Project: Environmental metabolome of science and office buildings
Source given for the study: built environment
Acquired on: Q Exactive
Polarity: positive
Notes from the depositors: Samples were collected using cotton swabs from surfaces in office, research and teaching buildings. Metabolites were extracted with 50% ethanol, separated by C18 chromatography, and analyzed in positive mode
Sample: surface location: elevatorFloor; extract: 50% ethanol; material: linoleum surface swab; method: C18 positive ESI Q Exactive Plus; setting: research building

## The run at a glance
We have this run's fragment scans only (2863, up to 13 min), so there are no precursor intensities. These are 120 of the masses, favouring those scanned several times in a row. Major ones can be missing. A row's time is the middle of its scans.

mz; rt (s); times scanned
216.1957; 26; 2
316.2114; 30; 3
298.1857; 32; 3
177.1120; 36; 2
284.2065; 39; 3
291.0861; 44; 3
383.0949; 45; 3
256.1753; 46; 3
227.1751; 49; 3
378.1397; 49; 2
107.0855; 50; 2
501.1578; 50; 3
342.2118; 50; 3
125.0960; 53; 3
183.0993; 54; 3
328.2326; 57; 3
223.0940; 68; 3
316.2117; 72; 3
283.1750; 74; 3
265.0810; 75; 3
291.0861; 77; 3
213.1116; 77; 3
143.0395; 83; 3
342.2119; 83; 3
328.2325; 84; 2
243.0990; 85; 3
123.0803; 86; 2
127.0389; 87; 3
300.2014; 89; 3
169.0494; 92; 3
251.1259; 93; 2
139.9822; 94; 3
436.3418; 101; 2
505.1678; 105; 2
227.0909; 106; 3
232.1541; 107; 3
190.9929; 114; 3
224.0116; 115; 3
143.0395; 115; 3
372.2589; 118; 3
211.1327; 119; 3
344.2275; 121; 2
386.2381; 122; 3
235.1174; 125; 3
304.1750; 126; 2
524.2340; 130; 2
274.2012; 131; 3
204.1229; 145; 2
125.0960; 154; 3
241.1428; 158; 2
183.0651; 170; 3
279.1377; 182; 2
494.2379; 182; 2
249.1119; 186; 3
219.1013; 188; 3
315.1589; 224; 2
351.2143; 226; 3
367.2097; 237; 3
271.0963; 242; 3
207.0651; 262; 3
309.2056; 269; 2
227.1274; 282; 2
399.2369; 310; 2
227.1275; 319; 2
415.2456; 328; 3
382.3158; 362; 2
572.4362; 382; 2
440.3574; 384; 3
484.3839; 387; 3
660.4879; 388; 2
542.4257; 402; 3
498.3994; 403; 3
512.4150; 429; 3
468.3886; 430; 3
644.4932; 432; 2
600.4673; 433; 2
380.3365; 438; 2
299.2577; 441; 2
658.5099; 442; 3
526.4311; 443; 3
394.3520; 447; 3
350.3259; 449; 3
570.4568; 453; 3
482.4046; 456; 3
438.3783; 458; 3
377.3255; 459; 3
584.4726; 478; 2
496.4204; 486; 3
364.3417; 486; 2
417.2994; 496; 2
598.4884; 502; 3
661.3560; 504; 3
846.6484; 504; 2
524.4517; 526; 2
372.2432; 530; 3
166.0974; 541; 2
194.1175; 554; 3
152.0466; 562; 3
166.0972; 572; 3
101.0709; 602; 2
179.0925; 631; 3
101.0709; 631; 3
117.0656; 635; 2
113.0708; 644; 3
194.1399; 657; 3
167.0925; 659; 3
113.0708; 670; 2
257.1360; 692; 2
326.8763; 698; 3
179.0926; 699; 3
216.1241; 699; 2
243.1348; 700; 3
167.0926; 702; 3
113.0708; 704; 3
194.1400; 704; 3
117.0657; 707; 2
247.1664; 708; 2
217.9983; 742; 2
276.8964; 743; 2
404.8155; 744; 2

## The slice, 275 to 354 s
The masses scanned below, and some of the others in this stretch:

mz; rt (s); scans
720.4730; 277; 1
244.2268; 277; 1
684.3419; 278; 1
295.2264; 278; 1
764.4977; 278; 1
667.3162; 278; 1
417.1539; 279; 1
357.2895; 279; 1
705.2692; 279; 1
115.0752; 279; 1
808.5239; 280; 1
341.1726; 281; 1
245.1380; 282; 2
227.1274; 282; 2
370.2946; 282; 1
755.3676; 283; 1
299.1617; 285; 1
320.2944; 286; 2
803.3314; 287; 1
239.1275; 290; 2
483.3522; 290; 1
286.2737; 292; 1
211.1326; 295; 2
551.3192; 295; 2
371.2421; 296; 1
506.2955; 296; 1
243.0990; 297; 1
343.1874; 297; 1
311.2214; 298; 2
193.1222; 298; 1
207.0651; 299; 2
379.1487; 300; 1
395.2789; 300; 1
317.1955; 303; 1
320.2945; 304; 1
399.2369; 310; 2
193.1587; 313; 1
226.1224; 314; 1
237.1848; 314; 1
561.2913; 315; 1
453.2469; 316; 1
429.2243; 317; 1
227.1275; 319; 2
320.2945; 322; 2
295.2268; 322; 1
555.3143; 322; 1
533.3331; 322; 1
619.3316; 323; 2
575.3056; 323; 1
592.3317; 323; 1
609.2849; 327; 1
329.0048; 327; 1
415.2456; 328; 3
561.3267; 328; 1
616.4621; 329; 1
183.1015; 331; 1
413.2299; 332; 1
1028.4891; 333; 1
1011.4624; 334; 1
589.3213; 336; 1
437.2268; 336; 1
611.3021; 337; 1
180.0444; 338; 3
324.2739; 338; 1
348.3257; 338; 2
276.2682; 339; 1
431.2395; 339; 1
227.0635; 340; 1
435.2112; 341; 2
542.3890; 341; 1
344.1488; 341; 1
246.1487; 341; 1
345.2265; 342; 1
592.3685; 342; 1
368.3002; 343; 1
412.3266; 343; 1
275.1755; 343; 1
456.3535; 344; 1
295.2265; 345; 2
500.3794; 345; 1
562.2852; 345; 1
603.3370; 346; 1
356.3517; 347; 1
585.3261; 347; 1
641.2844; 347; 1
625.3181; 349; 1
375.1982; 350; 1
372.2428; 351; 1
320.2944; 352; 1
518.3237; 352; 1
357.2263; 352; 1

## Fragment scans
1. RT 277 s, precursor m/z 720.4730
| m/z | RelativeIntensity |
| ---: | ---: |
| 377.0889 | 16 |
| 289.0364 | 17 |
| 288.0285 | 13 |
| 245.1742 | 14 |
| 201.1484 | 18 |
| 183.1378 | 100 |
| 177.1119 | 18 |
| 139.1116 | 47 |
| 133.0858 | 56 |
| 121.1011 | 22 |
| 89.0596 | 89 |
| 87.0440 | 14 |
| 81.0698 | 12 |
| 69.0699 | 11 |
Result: C33H70NO15+; most likely C33H66O15 as [M+NH4]+. No structure assigned. Confidence 0.92.
Fragment ions: 245.1742 C13H25O4+ | 201.1484 C11H21O3+ | 183.1378 C11H19O2+ | 177.1119 C8H17O4+ | 139.1116 C9H15O+ | 133.0858 C6H13O3+ | 121.1011 C9H13+ | 89.0596 C4H9O2+ | 87.0440 C4H7O2+ | 81.0698 C6H9+ | 69.0699 C5H9+

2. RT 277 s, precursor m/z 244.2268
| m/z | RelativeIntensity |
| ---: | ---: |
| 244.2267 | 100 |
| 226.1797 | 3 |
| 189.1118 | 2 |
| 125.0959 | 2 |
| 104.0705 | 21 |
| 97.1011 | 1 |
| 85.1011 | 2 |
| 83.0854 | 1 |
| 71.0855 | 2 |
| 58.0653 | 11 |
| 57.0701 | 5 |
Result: C14H30NO2+; most likely C14H29NO2 as [M+H]+. No structure assigned. Confidence 0.78. Likely class: Carboxylic acids and derivatives.
Fragment ions: 244.2267 precursor | 125.0959 C8H13O+ | 104.0705 C4H10NO2+ | 97.1011 C7H13+ | 85.1011 C6H13+ | 71.0855 C5H11+ | 58.0653 C3H8N+ | 57.0701 C4H9+

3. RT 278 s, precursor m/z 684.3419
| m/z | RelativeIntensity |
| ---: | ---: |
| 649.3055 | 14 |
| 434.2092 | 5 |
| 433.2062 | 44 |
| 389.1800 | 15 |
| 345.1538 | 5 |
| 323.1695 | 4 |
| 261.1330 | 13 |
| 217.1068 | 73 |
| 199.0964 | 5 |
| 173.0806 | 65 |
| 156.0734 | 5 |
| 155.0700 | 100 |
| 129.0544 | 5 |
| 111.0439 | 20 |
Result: C30H54NO16+; most likely C30H50O16 as [M+NH4]+. No structure assigned. Confidence 0.96. Likely class: Carboxylic acids and derivatives.
Fragment ions: 649.3055 C30H49O15+ loss of H2O + NH3 | 433.2062 C20H33O10+ | 389.1800 C18H29O9+ | 345.1538 C16H25O8+ | 323.1695 C14H27O8+ | 261.1330 C12H21O6+ | 217.1068 C10H17O5+ | 199.0964 C10H15O4+ | 173.0806 C8H13O4+ | 155.0700 C8H11O3+ | 129.0544 C6H9O3+ | 111.0439 C6H7O2+

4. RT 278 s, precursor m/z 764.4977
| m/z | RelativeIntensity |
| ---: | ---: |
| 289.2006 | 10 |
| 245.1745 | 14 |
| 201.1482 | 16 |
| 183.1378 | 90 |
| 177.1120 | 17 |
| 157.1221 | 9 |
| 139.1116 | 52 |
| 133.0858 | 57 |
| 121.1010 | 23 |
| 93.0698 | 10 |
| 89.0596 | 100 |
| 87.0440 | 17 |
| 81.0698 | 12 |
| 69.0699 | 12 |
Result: C35H74NO16+; most likely C35H70O16 as [M+NH4]+. No structure assigned. Confidence 0.79.
Fragment ions: 289.2006 C15H29O5+ | 245.1745 C13H25O4+ | 201.1482 C11H21O3+ | 183.1378 C11H19O2+ | 177.1120 C8H17O4+ | 157.1221 C9H17O2+ | 139.1116 C9H15O+ | 133.0858 C6H13O3+ | 121.1010 C9H13+ | 93.0698 C7H9+ | 89.0596 C4H9O2+ | 87.0440 C4H7O2+ | 81.0698 C6H9+ | 69.0699 C5H9+

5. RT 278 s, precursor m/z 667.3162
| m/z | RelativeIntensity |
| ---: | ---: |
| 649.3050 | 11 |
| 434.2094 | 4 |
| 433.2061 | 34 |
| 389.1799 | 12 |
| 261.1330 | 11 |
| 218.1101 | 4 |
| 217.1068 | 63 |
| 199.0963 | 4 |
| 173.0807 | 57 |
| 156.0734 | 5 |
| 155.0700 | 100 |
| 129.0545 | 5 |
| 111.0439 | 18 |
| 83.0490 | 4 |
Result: Comes out with scan 3, and the two masses fit one molecule, C30H50O16, as [M+NH4]+ there and [M+H]+ here. The ion is then C30H51O16+.
Fragment ions: 649.3050 C30H49O15+ loss of H2O | 433.2061 C20H33O10+ | 389.1799 C18H29O9+ | 261.1330 C12H21O6+ | 217.1068 C10H17O5+ | 199.0963 C10H15O4+ | 173.0807 C8H13O4+ | 155.0700 C8H11O3+ | 129.0545 C6H9O3+ | 111.0439 C6H7O2+ | 83.0490 C5H7O+

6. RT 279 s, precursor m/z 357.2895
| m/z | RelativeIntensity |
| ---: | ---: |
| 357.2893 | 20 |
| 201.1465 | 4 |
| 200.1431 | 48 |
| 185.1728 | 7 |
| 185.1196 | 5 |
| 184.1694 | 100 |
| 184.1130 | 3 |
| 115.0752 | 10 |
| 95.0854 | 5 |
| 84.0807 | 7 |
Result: Tentative composition C23H37N2O+. Confidence 0.63.
Fragment ions: 357.2893 precursor | 200.1431 C14H18N+ | 184.1694 C11H22NO+ | 95.0854 C7H11+ | 84.0807 C5H10N+

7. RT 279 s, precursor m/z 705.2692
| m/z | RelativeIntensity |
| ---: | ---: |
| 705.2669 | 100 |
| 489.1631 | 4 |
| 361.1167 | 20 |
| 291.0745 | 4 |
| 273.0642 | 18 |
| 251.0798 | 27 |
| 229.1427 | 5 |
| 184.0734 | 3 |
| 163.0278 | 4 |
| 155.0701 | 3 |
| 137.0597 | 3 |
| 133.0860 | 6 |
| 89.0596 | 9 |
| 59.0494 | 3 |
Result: Comes out with scan 3, and the two masses fit one molecule, C30H50O16, as [M+NH4]+ there and [M+K]+ here. Without that clue: Low-mass fragments fit 155.0701 C8H11O3+, 137.0597 C8H9O2+, 133.0860 C6H13O3+, 89.0596 C4H9O2+, 59.0494 C3H7O+.

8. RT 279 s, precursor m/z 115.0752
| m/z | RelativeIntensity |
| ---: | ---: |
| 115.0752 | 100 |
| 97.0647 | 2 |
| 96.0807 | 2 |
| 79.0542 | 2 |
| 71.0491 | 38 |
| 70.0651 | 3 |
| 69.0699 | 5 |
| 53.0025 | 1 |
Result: Ion formula C6H11O2+; adduct and structure open. Confidence 1.00.
Fragment ions: 115.0752 precursor | 97.0647 C6H9O+ loss of H2O | 79.0542 C6H7+ loss of 2 H2O | 71.0491 C4H7O+ loss of C2H4O | 69.0699 C5H9+ loss of CH2O2

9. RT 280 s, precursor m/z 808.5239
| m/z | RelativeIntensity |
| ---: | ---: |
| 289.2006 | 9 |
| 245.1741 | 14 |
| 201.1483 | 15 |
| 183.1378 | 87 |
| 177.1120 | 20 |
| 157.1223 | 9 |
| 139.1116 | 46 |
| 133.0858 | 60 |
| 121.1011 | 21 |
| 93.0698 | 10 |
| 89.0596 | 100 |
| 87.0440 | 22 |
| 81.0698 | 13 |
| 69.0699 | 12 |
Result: C37H78NO17+; most likely C37H74O17 as [M+NH4]+. No structure assigned. Confidence 0.78.
Fragment ions: 289.2006 C15H29O5+ | 245.1741 C13H25O4+ | 201.1483 C11H21O3+ | 183.1378 C11H19O2+ | 177.1120 C8H17O4+ | 157.1223 C9H17O2+ | 139.1116 C9H15O+ | 133.0858 C6H13O3+ | 121.1011 C9H13+ | 93.0698 C7H9+ | 89.0596 C4H9O2+ | 87.0440 C4H7O2+ | 81.0698 C6H9+ | 69.0699 C5H9+

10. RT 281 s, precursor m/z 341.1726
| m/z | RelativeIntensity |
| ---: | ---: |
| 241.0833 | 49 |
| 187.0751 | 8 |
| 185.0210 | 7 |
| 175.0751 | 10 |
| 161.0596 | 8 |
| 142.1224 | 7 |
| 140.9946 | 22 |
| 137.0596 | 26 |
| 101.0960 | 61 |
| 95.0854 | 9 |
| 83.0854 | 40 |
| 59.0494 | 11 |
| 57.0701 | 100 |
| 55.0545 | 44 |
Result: Formula C14H29O7P ([M+H]+), rings plus double bonds: 1. No structure assigned.
Fragment ions: 241.0833 C8H18O6P+ | 187.0751 C12H11O2+ | 185.0210 C4H10O6P+ | 175.0751 C11H11O2+ | 161.0596 C10H9O2+ | 140.9946 C2H6O5P+ | 137.0596 C8H9O2+ | 101.0960 C6H13O+ | 95.0854 C7H11+ | 83.0854 C6H11+ | 59.0494 C3H7O+ | 57.0701 C4H9+ | 55.0545 C4H7+

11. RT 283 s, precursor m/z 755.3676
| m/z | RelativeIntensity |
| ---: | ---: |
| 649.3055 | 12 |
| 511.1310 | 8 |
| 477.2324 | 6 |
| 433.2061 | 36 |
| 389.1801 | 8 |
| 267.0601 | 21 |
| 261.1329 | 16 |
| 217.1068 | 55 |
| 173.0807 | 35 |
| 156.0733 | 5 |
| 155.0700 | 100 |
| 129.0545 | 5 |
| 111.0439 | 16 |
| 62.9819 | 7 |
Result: C34H59O18+; most likely C34H58O18 as [M+H]+. No structure assigned. Confidence 0.71.
Fragment ions: 649.3055 C30H49O15+ | 477.2324 C22H37O11+ | 433.2061 C20H33O10+ | 389.1801 C18H29O9+ | 261.1329 C12H21O6+ | 217.1068 C10H17O5+ | 173.0807 C8H13O4+ | 155.0700 C8H11O3+ | 129.0545 C6H9O3+ | 111.0439 C6H7O2+

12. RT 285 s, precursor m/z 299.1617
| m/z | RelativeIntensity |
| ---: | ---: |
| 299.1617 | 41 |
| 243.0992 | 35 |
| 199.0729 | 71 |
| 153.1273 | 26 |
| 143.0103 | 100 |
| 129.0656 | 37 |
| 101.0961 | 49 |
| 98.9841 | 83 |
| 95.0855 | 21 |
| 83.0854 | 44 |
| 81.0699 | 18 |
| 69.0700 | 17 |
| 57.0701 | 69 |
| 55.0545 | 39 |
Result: Likely Bis(2-butoxyethyl) hydrogen phosphate, CCCCOCCOP(=O)(O)OCCOCCCC or a close isomer (C12H27O6P, [M+H]+). Confidence 0.78. Likely class: Organic phosphoric acids and derivatives.
Fragment ions: 299.1617 precursor | 243.0992 C8H20O6P+ loss of C4H8 | 199.0729 C6H16O5P+ | 153.1273 C10H17O+ | 143.0103 C2H8O5P+ | 101.0961 C6H13O+ | 98.9841 H4O4P+ | 95.0855 C7H11+ | 83.0854 C6H11+ | 81.0699 C6H9+ | 69.0700 C5H9+ | 57.0701 C4H9+ | 55.0545 C4H7+
Structure candidates for C12H27O6P [M+H]+, most likely first: Bis(2-butoxyethyl) hydrogen phosphate, CCCCOCCOP(=O)(O)OCCOCCCC (0.42) | other (0.58)

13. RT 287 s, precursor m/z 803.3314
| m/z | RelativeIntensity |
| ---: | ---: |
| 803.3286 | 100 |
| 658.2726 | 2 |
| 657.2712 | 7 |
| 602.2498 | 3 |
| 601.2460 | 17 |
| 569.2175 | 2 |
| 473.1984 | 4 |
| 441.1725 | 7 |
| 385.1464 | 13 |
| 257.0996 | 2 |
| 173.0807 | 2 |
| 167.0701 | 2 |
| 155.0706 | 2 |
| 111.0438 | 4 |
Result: Low-mass fragments fit 173.0807 C8H13O4+, 155.0706 C8H11O3+, 111.0438 C6H7O2+.

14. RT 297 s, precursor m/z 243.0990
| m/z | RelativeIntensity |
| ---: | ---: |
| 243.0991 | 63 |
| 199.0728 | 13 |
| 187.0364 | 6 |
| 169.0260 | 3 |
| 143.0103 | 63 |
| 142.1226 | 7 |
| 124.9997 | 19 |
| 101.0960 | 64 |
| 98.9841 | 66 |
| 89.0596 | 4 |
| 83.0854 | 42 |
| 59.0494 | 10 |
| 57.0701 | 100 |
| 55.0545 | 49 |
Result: [M+H]+ of C8H19O6P, probably 2-butoxyethyl 2-hydroxyethyl hydrogen phosphate, CCCCOCCOP(=O)(O)OCCO. Confidence 0.71. Likely class: Organic phosphoric acids and derivatives.
Fragment ions: 243.0991 precursor | 199.0728 C6H16O5P+ loss of C2H4O | 187.0364 C4H12O6P+ (piece *OCCOP(=O)(O)OCCO) | 143.0103 C2H8O5P+ | 124.9997 C2H6O4P+ | 101.0960 C6H13O+ (piece *CCOCCCC) | 98.9841 H4O4P+ | 83.0854 C6H11+ | 59.0494 C3H7O+ | 57.0701 C4H9+ (piece *CCCC) | 55.0545 C4H7+
Structure candidates for C8H19O6P [M+H]+, most likely first: 2-butoxyethyl 2-hydroxyethyl hydrogen phosphate, CCCCOCCOP(=O)(O)OCCO (0.71) | 2-(2-butoxyethoxy)ethyl dihydrogen phosphate, CCCCOCCOCCOP(=O)(O)O (0.05) | other (0.24)

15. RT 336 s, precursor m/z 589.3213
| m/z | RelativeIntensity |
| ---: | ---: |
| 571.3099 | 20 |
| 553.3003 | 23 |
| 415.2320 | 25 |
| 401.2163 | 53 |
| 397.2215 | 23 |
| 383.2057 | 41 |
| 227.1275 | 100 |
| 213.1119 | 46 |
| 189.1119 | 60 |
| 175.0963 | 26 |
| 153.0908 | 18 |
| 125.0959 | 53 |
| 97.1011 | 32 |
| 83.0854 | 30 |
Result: Ion formula C29H49O12+; adduct and structure open. Confidence 1.00. Likely class: Glycerolipids.
Fragment ions: 571.3099 C29H47O11+ loss of H2O | 553.3003 C29H45O10+ loss of 2 H2O | 415.2320 C21H35O8+ | 401.2163 C20H33O8+ | 397.2215 C21H33O7+ | 383.2057 C20H31O7+ | 227.1275 C12H19O4+ | 213.1119 C11H17O4+ | 189.1119 C9H17O4+ | 175.0963 C8H15O4+ | 153.0908 C9H13O2+ | 125.0959 C8H13O+ | 97.1011 C7H13+ | 83.0854 C6H11+

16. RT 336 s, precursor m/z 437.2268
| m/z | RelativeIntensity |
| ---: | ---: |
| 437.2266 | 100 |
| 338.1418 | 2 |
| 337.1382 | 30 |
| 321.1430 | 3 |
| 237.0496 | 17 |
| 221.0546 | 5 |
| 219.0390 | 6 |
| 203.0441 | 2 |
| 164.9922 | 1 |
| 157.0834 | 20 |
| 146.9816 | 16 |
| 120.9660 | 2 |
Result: C18H39NaO8P+; most likely C18H39O8P as [M+Na]+. No structure assigned. Confidence 0.97. Likely class: Organic phosphoric acids and derivatives.
Fragment ions: 437.2266 precursor | 337.1382 C12H27NaO7P+ | 321.1430 C12H27NaO6P+ | 237.0496 C6H15NaO6P+ | 221.0546 C6H15NaO5P+ | 219.0390 C6H13NaO5P+ | 203.0441 C6H13NaO4P+ | 157.0834 C6H14NaO3+ | 146.9816 C2H5NaO4P+
Structure candidates for C18H39O8P [M+Na]+, most likely first: bis(2-butoxyethyl) 2-(4-hydroxybutoxy)ethyl phosphate, CCCCOCCOP(=O)(OCCOCCCC)OCCOCCCCO (0.36) | bis(2-butoxyethyl) 2-(3-hydroxybutoxy)ethyl phosphate, CCCCOCCOP(=O)(OCCOCCCC)OCCOCCC(C)O (0.25) | bis(2-butoxyethyl) 2-(2-hydroxybutoxy)ethyl phosphate, CCCCOCCOP(=O)(OCCOCCCC)OCCOCC(O)CC (in silico) (0.04) | other (0.35)

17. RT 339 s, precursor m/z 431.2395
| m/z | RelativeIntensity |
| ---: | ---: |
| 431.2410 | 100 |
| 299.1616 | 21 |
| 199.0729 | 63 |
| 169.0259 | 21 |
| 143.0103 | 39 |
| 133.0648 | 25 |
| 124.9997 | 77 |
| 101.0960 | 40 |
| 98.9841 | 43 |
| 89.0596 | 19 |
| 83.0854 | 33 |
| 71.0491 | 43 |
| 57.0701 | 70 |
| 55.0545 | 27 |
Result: C18H40O9P+; most likely C18H39O9P as [M+H]+. No structure assigned. Confidence 0.82.
Fragment ions: 431.2410 precursor | 299.1616 C12H28O6P+ | 199.0729 C6H16O5P+ | 169.0259 C4H10O5P+ | 143.0103 C2H8O5P+ | 133.0648 C9H9O+ | 124.9997 C2H6O4P+ | 101.0960 C6H13O+ | 98.9841 H4O4P+ | 89.0596 C4H9O2+ | 83.0854 C6H11+ | 71.0491 C4H7O+ | 57.0701 C4H9+ | 55.0545 C4H7+
Structure candidates for C18H39O9P [M+H]+, most likely first: bis(2-butoxyethyl) 2-(4-hydroperoxybutoxy)ethyl phosphate, CCCCOCCOP(=O)(OCCOCCCC)OCCOCCCCOO (0.21) | other (0.79)

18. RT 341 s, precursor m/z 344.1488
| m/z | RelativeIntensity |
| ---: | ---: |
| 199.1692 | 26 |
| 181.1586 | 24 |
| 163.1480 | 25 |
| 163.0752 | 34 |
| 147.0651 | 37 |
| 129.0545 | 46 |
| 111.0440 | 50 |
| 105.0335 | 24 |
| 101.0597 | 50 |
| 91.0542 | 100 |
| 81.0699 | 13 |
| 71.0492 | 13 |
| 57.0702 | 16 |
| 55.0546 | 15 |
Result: Tentative composition C19H22NO5+. Confidence 0.61.
Fragment ions: 163.0752 C10H11O2+ | 147.0651 C6H11O4+ | 129.0545 C6H9O3+ | 111.0440 C6H7O2+ | 105.0335 C7H5O+ | 101.0597 C5H9O2+ | 91.0542 C7H7+ | 81.0699 C6H9+ | 71.0492 C4H7O+ | 57.0702 C4H9+ | 55.0546 C4H7+

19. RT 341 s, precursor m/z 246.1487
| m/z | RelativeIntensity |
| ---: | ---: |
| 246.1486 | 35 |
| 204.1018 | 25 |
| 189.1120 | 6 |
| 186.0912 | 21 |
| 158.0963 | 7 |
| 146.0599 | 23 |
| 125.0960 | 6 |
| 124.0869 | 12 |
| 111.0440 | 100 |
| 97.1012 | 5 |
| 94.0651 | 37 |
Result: Ion formula C15H20NO2+; adduct and structure open. Confidence 1.00.
Fragment ions: 246.1486 precursor | 204.1018 C12H14NO2+ loss of C3H6 | 186.0912 C12H12NO+ loss of C3H8O | 158.0963 C11H12N+ loss of C4H8O2 | 146.0599 C9H8NO+ | 125.0960 C8H13O+ | 111.0440 C6H7O2+ | 97.1012 C7H13+ | 94.0651 C6H8N+

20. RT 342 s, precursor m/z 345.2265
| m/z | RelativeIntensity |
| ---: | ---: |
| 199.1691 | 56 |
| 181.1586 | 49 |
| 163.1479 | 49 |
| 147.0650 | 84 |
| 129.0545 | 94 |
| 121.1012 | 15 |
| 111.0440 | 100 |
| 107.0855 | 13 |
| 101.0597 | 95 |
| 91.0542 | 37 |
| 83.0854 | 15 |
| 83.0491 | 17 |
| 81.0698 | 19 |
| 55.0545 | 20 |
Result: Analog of 3-hydroxylauroyl glutamic acid (CCCCCCCCCC(O)CC(=O)NC(CCC(=O)O)C(=O)O); mass difference -0.9952, +CH -N. (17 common, 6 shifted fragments) Formula C18H32O6, [M+H]+. Treat the relationship as a lead only.
Fragment ions: 181.1586 C12H21O+ | 163.1479 C12H19+ | 147.0650 C6H11O4+ | 129.0545 C6H9O3+ | 121.1012 C9H13+ | 107.0855 C8H11+ | 101.0597 C5H9O2+ | 83.0854 C6H11+ | 83.0491 C5H7O+ | 81.0698 C6H9+ | 55.0545 C4H7+

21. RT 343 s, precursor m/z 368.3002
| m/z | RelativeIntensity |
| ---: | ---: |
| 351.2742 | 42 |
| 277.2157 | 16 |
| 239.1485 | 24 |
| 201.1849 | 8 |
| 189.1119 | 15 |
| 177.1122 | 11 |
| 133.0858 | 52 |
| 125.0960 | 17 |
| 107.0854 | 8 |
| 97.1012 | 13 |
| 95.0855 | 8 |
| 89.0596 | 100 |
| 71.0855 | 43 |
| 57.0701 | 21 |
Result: C18H42NO6+; most likely C18H38O6 as [M+NH4]+. No structure assigned. Confidence 0.98.
Fragment ions: 351.2742 C18H39O6+ loss of NH3 | 239.1485 C10H23O6+ | 201.1849 C12H25O2+ | 189.1119 C9H17O4+ | 177.1122 C8H17O4+ | 133.0858 C6H13O3+ | 125.0960 C8H13O+ | 107.0854 C8H11+ | 97.1012 C7H13+ | 95.0855 C7H11+ | 89.0596 C4H9O2+ | 71.0855 C5H11+ | 57.0701 C4H9+
Structure candidates for C18H38O6 [M+NH4]+, most likely first: 3,6,9,12,15-Pentaoxatricosan-1-ol, CCCCCCCCOCCOCCOCCOCCOCCO (0.29) | CCC(C)CCCCOCCOCCOCCOCCOCCO (0.11) | other (0.60)

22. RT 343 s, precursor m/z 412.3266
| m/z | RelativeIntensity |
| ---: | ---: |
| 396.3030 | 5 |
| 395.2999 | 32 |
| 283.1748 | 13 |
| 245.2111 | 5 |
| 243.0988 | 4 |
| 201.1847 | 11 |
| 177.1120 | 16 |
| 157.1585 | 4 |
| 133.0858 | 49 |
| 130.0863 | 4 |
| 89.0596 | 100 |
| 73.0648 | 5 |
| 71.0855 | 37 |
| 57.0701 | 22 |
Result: C20H46NO7+; most likely C20H42O7 as [M+NH4]+. No structure assigned. Confidence 0.96. Likely class: Organooxygen compounds.
Fragment ions: 395.2999 C20H43O7+ loss of NH3 | 283.1748 C12H27O7+ | 201.1847 C12H25O2+ | 177.1120 C8H17O4+ | 133.0858 C6H13O3+ | 89.0596 C4H9O2+ | 73.0648 C4H9O+ | 71.0855 C5H11+ | 57.0701 C4H9+
Structure candidates for C20H42O7 [M+NH4]+, most likely first: CCCCCCCCOCCOCCOCCOCCOCCOCCO (0.47) | CCCCC(CC)COCCOCCOCCOCCOCCOCCO (0.04) | other (0.49)

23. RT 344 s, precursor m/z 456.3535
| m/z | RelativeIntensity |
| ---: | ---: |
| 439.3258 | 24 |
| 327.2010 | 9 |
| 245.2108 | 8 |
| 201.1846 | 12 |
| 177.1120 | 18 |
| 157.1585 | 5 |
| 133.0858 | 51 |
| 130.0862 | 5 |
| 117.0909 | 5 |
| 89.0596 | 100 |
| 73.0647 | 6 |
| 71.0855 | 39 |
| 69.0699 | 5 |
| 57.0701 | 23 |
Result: C22H50NO8+; most likely C22H46O8 as [M+NH4]+. No structure assigned. Confidence 0.98.
Fragment ions: 439.3258 C22H47O8+ loss of NH3 | 327.2010 C14H31O8+ | 245.2108 C14H29O3+ | 201.1846 C12H25O2+ | 177.1120 C8H17O4+ | 157.1585 C10H21O+ | 133.0858 C6H13O3+ | 117.0909 C6H13O2+ | 89.0596 C4H9O2+ | 73.0647 C4H9O+ | 71.0855 C5H11+ | 69.0699 C5H9+ | 57.0701 C4H9+
Structure candidates for C22H46O8 [M+NH4]+, most likely first: CCCCCCCCOCCOCCOCCOCCOCCOCCOCCO (0.47) | CCCCC(CC)COCCOCCOCCOCCOCCOCCOCCO (0.09) | other (0.44)

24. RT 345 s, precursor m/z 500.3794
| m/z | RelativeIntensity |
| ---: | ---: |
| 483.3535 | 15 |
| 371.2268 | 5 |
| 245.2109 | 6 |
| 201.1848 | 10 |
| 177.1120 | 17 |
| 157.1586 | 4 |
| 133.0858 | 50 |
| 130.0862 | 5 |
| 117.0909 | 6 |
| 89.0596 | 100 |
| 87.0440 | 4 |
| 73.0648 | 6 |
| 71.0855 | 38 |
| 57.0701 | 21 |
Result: [M+NH4]+ of C24H50O9; best candidate, uncertain: CCCCCCCCOCCOCCOCCOCCOCCOCCOCCOCCO. Confidence 0.65. Likely class: Organooxygen compounds.
Fragment ions: 483.3535 C24H51O9+ loss of NH3 | 371.2268 C16H35O9+ | 245.2109 C14H29O3+ | 201.1848 C12H25O2+ | 177.1120 C8H17O4+ | 157.1586 C10H21O+ | 133.0858 C6H13O3+ | 117.0909 C6H13O2+ | 89.0596 C4H9O2+ | 87.0440 C4H7O2+ | 73.0648 C4H9O+ | 71.0855 C5H11+ | 57.0701 C4H9+
Structure candidates for C24H50O9 [M+NH4]+, most likely first: CCCCCCCCOCCOCCOCCOCCOCCOCCOCCOCCO (0.65) | other (0.35)

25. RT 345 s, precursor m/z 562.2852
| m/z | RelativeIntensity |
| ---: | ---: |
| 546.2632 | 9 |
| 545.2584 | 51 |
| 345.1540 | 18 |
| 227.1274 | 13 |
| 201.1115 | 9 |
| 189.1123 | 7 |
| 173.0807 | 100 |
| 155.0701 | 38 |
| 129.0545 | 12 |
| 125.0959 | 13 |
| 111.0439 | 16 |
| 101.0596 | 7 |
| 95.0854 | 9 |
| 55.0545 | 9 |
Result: C26H44NO12+; most likely C26H40O12 as [M+NH4]+. No structure assigned. Confidence 0.76.
Fragment ions: 545.2584 C26H41O12+ loss of NH3 | 345.1540 C16H25O8+ | 227.1274 C12H19O4+ | 201.1115 C10H17O4+ | 189.1123 C9H17O4+ | 173.0807 C8H13O4+ | 155.0701 C8H11O3+ | 129.0545 C6H9O3+ | 125.0959 C8H13O+ | 111.0439 C6H7O2+ | 101.0596 C5H9O2+ | 95.0854 C7H11+ | 55.0545 C4H7+

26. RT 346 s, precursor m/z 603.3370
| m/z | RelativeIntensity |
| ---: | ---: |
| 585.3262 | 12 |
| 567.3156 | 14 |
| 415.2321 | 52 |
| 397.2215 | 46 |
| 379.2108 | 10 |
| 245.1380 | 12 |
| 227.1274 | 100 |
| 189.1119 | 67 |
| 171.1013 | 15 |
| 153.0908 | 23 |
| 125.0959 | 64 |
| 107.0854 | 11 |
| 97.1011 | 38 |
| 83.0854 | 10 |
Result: Ion formula C30H51O12+; adduct and structure open. Confidence 0.97.
Fragment ions: 585.3262 C30H49O11+ loss of H2O | 567.3156 C30H47O10+ loss of 2 H2O | 415.2321 C21H35O8+ | 397.2215 C21H33O7+ | 379.2108 C21H31O6+ | 245.1380 C12H21O5+ | 227.1274 C12H19O4+ | 189.1119 C9H17O4+ | 171.1013 C9H15O3+ | 153.0908 C9H13O2+ | 125.0959 C8H13O+ | 107.0854 C8H11+ | 97.1011 C7H13+ | 83.0854 C6H11+

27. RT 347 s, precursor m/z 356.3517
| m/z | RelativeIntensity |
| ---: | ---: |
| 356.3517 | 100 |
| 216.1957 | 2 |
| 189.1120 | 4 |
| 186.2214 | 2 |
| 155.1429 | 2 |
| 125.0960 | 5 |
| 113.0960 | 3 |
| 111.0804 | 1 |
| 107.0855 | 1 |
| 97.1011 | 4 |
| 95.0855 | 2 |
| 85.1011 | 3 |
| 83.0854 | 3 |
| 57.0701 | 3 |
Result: Ion formula C22H46NO2+; adduct and structure open. Confidence 0.95. Likely class: Fatty Acyls.
Fragment ions: 356.3517 precursor | 216.1957 C12H26NO2+ | 186.2214 C12H28N+ | 155.1429 C10H19O+ | 125.0960 C8H13O+ | 113.0960 C7H13O+ | 111.0804 C7H11O+ | 107.0855 C8H11+ | 97.1011 C7H13+ | 95.0855 C7H11+ | 85.1011 C6H13+ | 83.0854 C6H11+ | 57.0701 C4H9+
Structure candidates for C22H46NO2 [M]+, most likely first: CCCCCCCCCC[N+](C)(C)CCCCCCCCCC(=O)O (in silico) (0.11) | other (0.89)

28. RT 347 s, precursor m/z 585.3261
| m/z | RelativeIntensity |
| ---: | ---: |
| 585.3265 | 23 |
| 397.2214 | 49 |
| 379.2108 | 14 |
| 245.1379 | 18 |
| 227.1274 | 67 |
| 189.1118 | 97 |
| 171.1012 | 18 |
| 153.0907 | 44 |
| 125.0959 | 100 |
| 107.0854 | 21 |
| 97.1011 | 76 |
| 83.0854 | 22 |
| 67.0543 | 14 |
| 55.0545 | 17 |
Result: Tentative composition C30H49O11+. Confidence 0.88.
Fragment ions: 585.3265 precursor | 397.2214 C21H33O7+ | 379.2108 C21H31O6+ | 245.1379 C12H21O5+ | 227.1274 C12H19O4+ | 189.1118 C9H17O4+ | 171.1012 C9H15O3+ | 153.0907 C9H13O2+ | 125.0959 C8H13O+ | 107.0854 C8H11+ | 97.1011 C7H13+ | 83.0854 C6H11+ | 67.0543 C5H7+ | 55.0545 C4H7+

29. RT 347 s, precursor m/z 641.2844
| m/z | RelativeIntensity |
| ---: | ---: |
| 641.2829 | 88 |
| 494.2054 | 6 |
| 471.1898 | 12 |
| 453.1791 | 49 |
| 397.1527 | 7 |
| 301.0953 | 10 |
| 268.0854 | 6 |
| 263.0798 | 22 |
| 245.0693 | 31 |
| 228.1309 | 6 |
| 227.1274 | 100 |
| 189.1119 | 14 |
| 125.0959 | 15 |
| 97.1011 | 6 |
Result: Low-mass fragments fit 125.0959 C8H13O+, 97.1011 C7H13+.

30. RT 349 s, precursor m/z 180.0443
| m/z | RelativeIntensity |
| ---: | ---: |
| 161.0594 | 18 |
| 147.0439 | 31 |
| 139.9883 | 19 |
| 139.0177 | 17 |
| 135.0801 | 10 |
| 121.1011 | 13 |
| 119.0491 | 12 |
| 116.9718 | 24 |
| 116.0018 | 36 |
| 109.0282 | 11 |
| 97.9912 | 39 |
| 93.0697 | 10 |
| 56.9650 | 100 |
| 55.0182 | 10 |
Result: Low-mass fragments fit 55.0182 C3H3O+.

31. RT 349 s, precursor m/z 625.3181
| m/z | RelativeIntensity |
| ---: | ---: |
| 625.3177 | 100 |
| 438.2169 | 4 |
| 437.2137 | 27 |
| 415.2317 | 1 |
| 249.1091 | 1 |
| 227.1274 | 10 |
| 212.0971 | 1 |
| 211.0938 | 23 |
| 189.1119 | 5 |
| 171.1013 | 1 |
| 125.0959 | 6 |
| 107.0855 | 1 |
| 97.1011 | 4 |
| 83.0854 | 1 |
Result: Tentative composition C30H50NaO12+.
Fragment ions: 625.3177 precursor | 437.2137 C21H34NaO8+ | 415.2317 C21H35O8+ | 249.1091 C12H18NaO4+ | 227.1274 C12H19O4+ | 211.0938 C9H16NaO4+ | 189.1119 C9H17O4+ | 171.1013 C9H15O3+ | 125.0959 C8H13O+ | 107.0855 C8H11+ | 97.1011 C7H13+ | 83.0854 C6H11+

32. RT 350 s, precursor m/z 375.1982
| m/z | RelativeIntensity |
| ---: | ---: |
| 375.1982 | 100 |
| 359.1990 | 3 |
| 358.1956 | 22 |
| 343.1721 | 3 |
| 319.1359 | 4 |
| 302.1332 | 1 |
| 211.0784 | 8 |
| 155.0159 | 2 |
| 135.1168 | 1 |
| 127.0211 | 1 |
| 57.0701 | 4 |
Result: C22H31O3S+; most likely C22H30O3S as [M+H]+. No structure assigned. Confidence 0.76. Likely class: Benzene and substituted derivatives.
Fragment ions: 375.1982 precursor | 358.1956 C22H30O2S+• | 343.1721 C21H27O2S+ loss of CH4O | 319.1359 C18H23O3S+ loss of C4H8 | 211.0784 C11H15O2S+ | 155.0159 C7H7O2S+ | 57.0701 C4H9+
Structure candidates for C22H30O3S [M+H]+, most likely first: Cc1cc(O)c(C(C)(C)C)cc1S(=O)c1cc(C(C)(C)C)c(O)cc1C (0.36) | Cc1cc(S(=O)c2cc(C)c(O)c(C(C)(C)C)c2)cc(C(C)(C)C)c1O (0.18) | other (0.46)

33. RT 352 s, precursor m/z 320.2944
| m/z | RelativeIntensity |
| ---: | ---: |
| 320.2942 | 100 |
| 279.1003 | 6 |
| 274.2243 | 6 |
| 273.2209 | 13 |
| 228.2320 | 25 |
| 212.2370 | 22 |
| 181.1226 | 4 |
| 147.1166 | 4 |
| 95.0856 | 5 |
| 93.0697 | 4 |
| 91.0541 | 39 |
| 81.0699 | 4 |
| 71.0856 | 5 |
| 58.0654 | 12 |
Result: C21H38NO+; most likely C21H38NO as [M]+. No structure assigned. Confidence 0.84. Likely class: Benzene and substituted derivatives.
Fragment ions: 320.2942 precursor | 228.2320 C14H30NO+ loss of C7H8 | 212.2370 C14H30N+ | 147.1166 C11H15+ | 95.0856 C7H11+ | 93.0697 C7H9+ | 91.0541 C7H7+ | 81.0699 C6H9+ | 71.0856 C5H11+ | 58.0654 C3H8N+
Structure candidates for C21H38NO [M]+, most likely first: benzyl-(2-hydroxydodecyl)-dimethylazanium, CCCCCCCCCCC(O)C[N+](C)(C)Cc1ccccc1 (0.21) | benzyl-dodecyl-(hydroxymethyl)-methylazanium, CCCCCCCCCCCC[N+](C)(CO)Cc1ccccc1 (0.12) | other (0.67)

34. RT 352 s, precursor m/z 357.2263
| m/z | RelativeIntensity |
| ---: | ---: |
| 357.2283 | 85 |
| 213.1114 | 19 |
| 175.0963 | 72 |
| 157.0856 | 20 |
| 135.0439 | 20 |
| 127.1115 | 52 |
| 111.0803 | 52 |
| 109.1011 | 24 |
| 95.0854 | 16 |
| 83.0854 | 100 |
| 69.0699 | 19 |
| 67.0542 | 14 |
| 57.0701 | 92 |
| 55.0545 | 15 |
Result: Tentative composition C19H33O6+. Confidence 0.69.
Fragment ions: 357.2283 precursor | 213.1114 C11H17O4+ | 175.0963 C8H15O4+ | 157.0856 C8H13O3+ | 135.0439 C8H7O2+ | 127.1115 C8H15O+ | 111.0803 C7H11O+ | 109.1011 C8H13+ | 95.0854 C7H11+ | 83.0854 C6H11+ | 69.0699 C5H9+ | 67.0542 C5H7+ | 57.0701 C4H9+ | 55.0545 C4H7+

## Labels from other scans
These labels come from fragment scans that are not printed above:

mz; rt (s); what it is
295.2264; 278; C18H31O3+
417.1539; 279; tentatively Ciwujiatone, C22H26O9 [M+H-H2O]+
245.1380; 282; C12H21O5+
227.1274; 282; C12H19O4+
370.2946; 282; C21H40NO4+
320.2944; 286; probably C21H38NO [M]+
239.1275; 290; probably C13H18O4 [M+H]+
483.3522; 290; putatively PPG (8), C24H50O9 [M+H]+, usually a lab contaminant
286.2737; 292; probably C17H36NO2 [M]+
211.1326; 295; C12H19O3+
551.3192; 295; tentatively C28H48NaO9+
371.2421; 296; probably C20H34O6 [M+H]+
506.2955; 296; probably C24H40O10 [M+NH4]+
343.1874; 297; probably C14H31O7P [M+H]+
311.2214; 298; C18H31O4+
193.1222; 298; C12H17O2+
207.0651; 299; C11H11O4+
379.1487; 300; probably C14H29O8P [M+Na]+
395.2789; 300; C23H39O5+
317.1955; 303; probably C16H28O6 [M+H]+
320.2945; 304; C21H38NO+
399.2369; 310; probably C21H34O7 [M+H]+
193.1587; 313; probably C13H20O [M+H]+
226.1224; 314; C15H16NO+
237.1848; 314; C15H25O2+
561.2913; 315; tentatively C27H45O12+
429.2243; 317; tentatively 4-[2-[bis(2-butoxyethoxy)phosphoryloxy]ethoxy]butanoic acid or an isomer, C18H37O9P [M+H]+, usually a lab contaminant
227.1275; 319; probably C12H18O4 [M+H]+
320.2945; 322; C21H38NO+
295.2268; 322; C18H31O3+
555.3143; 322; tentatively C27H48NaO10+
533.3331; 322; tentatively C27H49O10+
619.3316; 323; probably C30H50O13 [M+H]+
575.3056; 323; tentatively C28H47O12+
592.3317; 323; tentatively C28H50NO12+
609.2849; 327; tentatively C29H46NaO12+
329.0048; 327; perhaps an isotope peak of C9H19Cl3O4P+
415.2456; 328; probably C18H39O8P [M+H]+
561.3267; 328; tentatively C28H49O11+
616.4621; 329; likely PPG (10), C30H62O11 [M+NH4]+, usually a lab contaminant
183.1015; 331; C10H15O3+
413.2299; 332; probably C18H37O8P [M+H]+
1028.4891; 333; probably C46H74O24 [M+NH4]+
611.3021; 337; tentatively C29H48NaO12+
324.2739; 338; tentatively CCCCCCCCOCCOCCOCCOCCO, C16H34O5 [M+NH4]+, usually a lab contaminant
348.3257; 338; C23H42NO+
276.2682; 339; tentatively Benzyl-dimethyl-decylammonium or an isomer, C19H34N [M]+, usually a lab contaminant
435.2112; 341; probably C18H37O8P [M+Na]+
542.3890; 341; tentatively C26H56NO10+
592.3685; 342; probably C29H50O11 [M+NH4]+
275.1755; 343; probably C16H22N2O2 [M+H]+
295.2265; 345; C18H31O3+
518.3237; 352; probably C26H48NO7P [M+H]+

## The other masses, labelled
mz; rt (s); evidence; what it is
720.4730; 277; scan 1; probably C33H66O15 [M+NH4]+
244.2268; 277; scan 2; probably C14H29NO2 [M+H]+
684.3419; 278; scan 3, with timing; probably [M+NH4]+ of the molecule that gives 667.3162 (C30H50O16)
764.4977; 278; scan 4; probably C35H70O16 [M+NH4]+
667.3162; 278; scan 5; probably C30H50O16 [M+H]+
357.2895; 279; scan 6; tentatively C23H37N2O+
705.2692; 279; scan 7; unknown
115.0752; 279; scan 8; C6H11O2+
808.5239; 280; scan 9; probably C37H74O17 [M+NH4]+
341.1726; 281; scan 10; probably C14H29O7P [M+H]+
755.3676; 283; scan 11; probably C34H58O18 [M+H]+
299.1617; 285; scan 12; likely Bis(2-butoxyethyl) hydrogen phosphate or an isomer, C12H27O6P [M+H]+, usually a lab contaminant
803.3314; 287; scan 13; unknown
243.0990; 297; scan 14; likely 2-butoxyethyl 2-hydroxyethyl hydrogen phosphate, C8H19O6P [M+H]+, usually a lab contaminant
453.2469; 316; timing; probably [2M+H]+ of the molecule that gives 227.1275 (C12H18O4)
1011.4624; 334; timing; probably [M+H]+ of the molecule that gives 1028.4891 (C46H74O24)
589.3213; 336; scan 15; C29H49O12+
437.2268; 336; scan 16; probably C18H39O8P [M+Na]+
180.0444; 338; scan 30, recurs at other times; unknown (perhaps background, or a peak's tail)
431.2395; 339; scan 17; probably C18H39O9P [M+H]+
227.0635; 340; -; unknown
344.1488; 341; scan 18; tentatively C19H22NO5+
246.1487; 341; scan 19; C15H20NO2+
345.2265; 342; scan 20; probably C18H32O6 [M+H]+
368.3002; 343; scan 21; probably C18H38O6 [M+NH4]+, in a PEG-type series, so probably a contaminant
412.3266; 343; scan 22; probably C20H42O7 [M+NH4]+, in a PEG-type series, so probably a contaminant
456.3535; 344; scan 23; probably C22H46O8 [M+NH4]+, in a PEG-type series, so probably a contaminant
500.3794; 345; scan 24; tentatively CCCCCCCCOCCOCCOCCOCCOCCOCCOCCOCCO, C24H50O9 [M+NH4]+, usually a lab contaminant
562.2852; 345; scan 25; probably C26H40O12 [M+NH4]+
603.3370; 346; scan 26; C30H51O12+
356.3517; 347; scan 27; C22H46NO2+
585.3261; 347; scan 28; tentatively C30H49O11+
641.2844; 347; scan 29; unknown
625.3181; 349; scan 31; tentatively C30H50NaO12+
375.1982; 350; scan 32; probably C22H30O3S [M+H]+
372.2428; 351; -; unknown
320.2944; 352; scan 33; probably C21H38NO [M]+
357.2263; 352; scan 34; tentatively C19H33O6+

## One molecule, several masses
- At 278 s, 2 masses probably come from one molecule, C30H50O16: 667.3162 [M+H]+ and 684.3419 [M+NH4]+.
- At 319 s, 2 masses probably come from one molecule, C12H18O4: 227.1275 [M+H]+ and 453.2469 [2M+H]+.
- At 333 s, 2 masses probably come from one molecule, C46H74O24: 1028.4891 [M+NH4]+ and 1011.4624 [M+H]+.